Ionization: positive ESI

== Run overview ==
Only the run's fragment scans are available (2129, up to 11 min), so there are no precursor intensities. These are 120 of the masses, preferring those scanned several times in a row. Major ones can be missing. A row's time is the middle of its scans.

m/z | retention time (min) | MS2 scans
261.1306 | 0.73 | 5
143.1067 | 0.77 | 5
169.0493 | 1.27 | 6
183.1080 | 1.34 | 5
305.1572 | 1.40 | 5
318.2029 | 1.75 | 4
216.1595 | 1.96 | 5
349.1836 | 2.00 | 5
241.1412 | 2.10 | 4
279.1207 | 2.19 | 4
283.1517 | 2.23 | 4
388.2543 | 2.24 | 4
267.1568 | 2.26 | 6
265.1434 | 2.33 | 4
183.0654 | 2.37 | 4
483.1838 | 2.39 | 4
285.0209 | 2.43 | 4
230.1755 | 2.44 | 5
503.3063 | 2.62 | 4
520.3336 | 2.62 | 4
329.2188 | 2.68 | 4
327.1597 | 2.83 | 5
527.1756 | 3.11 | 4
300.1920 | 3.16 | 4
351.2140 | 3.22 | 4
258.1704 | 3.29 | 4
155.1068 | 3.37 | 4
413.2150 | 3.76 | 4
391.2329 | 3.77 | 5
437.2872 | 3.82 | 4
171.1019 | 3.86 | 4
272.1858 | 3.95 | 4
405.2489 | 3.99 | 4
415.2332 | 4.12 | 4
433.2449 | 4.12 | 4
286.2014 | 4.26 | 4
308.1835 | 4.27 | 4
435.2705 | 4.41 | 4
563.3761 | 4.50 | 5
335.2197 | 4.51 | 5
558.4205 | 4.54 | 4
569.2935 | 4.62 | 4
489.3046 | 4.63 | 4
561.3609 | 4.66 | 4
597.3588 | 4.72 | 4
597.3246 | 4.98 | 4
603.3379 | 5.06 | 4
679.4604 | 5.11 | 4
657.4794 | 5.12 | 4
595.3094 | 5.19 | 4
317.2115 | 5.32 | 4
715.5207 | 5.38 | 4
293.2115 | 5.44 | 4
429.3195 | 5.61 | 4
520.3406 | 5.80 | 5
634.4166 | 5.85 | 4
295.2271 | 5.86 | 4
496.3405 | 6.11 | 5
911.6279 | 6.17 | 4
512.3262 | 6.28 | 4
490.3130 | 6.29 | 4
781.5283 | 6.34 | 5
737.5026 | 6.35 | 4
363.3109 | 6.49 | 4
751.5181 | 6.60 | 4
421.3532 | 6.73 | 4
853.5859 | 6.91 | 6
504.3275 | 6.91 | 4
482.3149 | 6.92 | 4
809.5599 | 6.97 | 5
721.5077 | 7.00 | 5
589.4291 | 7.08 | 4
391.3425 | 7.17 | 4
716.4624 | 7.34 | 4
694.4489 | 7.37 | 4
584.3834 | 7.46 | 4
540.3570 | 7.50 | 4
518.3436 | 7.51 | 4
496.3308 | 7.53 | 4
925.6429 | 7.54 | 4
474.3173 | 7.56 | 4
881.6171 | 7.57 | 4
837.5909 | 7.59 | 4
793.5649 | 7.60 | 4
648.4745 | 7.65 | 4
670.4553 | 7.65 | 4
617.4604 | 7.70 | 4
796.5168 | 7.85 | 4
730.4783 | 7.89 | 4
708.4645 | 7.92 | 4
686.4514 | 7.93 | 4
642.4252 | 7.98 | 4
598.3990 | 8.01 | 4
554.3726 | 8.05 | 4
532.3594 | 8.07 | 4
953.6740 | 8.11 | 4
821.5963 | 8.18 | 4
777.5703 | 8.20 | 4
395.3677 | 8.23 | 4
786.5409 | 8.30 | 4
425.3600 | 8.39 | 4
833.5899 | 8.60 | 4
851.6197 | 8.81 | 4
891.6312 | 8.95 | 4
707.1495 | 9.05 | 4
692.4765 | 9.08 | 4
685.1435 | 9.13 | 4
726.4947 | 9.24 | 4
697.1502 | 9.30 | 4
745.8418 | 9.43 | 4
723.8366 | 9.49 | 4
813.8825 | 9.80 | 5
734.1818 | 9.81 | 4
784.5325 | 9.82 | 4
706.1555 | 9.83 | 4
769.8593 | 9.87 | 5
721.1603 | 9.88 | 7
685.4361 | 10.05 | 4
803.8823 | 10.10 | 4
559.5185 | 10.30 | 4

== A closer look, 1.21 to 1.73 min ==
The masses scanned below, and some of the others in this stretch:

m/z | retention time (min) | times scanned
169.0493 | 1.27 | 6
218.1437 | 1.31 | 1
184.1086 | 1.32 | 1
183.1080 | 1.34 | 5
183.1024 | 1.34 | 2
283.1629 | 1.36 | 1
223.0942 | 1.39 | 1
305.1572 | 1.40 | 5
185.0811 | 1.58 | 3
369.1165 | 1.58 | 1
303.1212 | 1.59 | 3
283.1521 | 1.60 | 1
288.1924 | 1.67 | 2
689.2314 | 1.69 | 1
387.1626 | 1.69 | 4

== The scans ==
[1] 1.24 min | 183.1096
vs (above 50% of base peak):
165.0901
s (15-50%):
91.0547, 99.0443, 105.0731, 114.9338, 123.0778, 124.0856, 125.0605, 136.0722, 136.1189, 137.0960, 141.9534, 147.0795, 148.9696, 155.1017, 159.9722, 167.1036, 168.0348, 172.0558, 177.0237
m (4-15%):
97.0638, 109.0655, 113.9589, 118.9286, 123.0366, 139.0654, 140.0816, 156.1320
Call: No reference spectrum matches. No confident formula. Low-mass fragments fit 140.0816 C6H10N3O+.

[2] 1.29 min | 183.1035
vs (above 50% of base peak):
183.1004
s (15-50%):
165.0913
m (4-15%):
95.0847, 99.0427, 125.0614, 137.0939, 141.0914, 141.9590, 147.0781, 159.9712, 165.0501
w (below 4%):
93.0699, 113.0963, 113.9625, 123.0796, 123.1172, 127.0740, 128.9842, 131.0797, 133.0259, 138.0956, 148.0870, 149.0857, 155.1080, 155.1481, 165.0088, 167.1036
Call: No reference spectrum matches. No confident formula. Precursor loses CO to 155.1080. Low-mass fragments fit 165.0913 C10H13O2+, 141.0914 C8H13O2+, 123.1172 C9H15+, 113.0963 C7H13O+, 93.0699 C7H9+.

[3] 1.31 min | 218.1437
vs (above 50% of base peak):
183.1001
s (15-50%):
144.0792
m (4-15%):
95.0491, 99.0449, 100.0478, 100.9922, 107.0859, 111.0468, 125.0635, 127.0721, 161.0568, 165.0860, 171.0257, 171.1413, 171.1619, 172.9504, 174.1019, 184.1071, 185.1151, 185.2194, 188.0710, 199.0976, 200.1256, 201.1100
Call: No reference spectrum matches. No confident formula.

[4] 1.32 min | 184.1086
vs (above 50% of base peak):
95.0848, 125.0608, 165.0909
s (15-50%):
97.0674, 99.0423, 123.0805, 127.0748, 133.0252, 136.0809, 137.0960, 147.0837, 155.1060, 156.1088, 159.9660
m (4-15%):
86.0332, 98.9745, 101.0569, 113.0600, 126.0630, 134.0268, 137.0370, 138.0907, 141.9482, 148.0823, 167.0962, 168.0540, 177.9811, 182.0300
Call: Ion formula probably C8H14N3O2+. This scan alone may not settle the call.

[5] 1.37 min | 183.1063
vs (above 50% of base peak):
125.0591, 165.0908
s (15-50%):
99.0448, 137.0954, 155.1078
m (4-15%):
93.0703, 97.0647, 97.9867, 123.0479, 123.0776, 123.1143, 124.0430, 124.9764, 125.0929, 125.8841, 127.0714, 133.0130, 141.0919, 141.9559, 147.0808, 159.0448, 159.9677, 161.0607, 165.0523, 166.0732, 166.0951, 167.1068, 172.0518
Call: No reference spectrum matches. No confident formula.

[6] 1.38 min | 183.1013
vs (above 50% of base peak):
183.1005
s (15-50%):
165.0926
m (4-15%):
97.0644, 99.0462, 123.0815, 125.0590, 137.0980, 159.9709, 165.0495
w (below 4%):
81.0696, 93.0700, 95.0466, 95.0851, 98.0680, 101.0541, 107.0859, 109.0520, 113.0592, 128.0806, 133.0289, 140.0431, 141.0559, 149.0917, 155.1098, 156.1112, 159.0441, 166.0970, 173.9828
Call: The ion is C10H15O3+. This scan alone may not settle the call.

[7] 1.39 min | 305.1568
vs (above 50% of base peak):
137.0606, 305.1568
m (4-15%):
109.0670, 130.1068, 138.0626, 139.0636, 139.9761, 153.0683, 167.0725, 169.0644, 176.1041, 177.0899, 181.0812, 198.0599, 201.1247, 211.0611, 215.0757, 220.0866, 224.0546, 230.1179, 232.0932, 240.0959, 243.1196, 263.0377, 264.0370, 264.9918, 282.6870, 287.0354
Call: The ion is C12H26NaO7+. This ion alone may not settle the call.

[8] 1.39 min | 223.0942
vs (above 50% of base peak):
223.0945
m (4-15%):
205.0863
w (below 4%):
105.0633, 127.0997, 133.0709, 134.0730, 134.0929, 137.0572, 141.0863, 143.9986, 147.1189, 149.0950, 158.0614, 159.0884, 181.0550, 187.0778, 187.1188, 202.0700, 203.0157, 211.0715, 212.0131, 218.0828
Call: The ion is C10H16NaO4+. This scan alone may not settle the call.

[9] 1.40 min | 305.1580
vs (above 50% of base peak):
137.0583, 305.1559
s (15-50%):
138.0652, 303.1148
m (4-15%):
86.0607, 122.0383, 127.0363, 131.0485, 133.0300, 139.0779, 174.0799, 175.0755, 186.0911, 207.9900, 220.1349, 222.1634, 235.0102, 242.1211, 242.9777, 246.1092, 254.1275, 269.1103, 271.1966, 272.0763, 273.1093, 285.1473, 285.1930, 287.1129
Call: Ion formula probably C12H26NaO7+. This ion alone may not settle the call.

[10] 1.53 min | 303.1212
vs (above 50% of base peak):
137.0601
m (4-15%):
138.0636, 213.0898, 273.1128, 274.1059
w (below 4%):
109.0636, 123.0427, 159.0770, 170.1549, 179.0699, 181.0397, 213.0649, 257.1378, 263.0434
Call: Ion formula probably C17H19O5+. This scan alone may not settle the call. Confidence 0.71.
Fragment ions:
  m/z 137.0601 C8H9O2+
  m/z 213.0898 C14H13O2+
  m/z 273.1128 C16H17O4+

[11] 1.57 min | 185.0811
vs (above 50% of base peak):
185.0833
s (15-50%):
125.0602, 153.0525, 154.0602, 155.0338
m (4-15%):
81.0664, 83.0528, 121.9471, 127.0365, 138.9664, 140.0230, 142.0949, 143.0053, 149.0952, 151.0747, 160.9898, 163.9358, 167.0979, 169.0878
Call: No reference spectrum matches. No confident formula. Precursor loses C2H7N to 140.0230, C2H4O2 to 125.0602. Low-mass fragments fit 155.0338 C7H7O4+, 125.0602 C7H9O2+.

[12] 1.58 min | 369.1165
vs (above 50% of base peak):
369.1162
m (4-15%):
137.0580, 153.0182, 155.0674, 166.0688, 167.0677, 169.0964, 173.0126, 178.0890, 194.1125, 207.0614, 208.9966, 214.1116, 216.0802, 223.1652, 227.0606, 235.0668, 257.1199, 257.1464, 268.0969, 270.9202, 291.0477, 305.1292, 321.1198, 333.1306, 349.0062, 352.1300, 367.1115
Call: Ion formula probably C15H22NaO9+. This scan alone may not settle the call.

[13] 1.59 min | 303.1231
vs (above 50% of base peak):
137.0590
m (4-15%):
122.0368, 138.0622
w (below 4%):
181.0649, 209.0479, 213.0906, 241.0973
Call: Ion C17H19O5+, likely [M+H]+ of C17H18O5; structure open. This scan alone may not settle the call. Confidence 0.77.
Fragment ions:
  m/z 137.0590 C8H9O2+

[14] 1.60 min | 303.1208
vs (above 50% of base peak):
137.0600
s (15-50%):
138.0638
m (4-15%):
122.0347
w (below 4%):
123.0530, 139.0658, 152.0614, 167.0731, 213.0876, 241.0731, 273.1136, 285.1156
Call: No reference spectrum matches. No confident formula. Low-mass fragments fit 137.0600 C8H9O2+, 122.0347 C5H4N3O+.

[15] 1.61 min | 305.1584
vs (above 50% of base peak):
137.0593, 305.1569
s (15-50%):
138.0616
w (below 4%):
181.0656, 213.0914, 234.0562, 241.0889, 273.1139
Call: [M+Na]+ of C12H26O7; a weak lead is Hexaethylene glycol, OCCOCCOCCOCCOCCOCCO or something close to it. This ion alone may not settle the call. Confidence 0.69.
Fragment ions:
  m/z 137.0593 C8H9O2+
  m/z 305.1569 precursor

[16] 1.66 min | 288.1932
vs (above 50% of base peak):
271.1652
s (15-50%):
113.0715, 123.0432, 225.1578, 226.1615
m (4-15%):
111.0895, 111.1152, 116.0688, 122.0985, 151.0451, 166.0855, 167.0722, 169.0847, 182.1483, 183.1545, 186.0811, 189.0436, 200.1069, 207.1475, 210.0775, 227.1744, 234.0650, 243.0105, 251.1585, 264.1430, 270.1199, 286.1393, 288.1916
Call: Ion C13H26N3O4+, likely [M+H]+ of C13H25N3O4; structure open. This scan alone may not settle the call. Confidence 0.73.
Fragment ions:
  m/z 113.0715 C5H9N2O+
  m/z 123.0432 C7H7O2+
  m/z 227.1744 C12H23N2O2+
  m/z 271.1652 C13H23N2O4+
  m/z 288.1916 precursor

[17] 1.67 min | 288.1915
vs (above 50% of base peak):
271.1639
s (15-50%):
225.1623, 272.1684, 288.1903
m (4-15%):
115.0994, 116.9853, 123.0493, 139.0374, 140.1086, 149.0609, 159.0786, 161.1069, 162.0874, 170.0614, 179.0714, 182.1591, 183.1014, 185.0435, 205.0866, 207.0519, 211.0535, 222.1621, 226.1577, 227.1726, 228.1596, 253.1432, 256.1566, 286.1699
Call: Ion formula probably C13H26N3O4+. Confidence 0.60.
Fragment ions:
  m/z 161.1069 C10H13N2+
  m/z 162.0874 C5H12N3O3+
  m/z 183.1014 C10H15O3+
  m/z 228.1596 C12H22NO3+
  m/z 271.1639 C13H23N2O4+
  m/z 288.1903 precursor

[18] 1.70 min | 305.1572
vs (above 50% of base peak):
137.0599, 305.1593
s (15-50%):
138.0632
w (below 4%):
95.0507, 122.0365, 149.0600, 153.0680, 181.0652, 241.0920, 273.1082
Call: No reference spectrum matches. Candidate ion formulas, none certain: C18H25O2S+ 0.16. Low-mass fragments fit 137.0599 C8H9O2+.

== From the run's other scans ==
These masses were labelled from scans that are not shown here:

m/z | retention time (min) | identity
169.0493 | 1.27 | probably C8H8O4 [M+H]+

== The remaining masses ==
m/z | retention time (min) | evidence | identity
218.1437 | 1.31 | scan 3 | unknown
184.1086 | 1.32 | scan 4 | tentatively C8H14N3O2+
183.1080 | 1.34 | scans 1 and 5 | unknown
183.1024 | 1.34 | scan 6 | probably C10H15O3+
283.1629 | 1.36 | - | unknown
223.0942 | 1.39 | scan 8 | probably C10H16NaO4+
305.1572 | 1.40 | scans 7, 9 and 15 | tentatively Hexaethylene glycol or an isomer, C12H26O7 [M+Na]+, usually a lab contaminant
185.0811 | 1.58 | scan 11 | unknown
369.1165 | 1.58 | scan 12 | tentatively C15H22NaO9+
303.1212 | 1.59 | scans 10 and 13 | probably C17H18O5 [M+H]+
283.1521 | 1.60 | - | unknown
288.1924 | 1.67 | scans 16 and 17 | probably C13H25N3O4 [M+H]+
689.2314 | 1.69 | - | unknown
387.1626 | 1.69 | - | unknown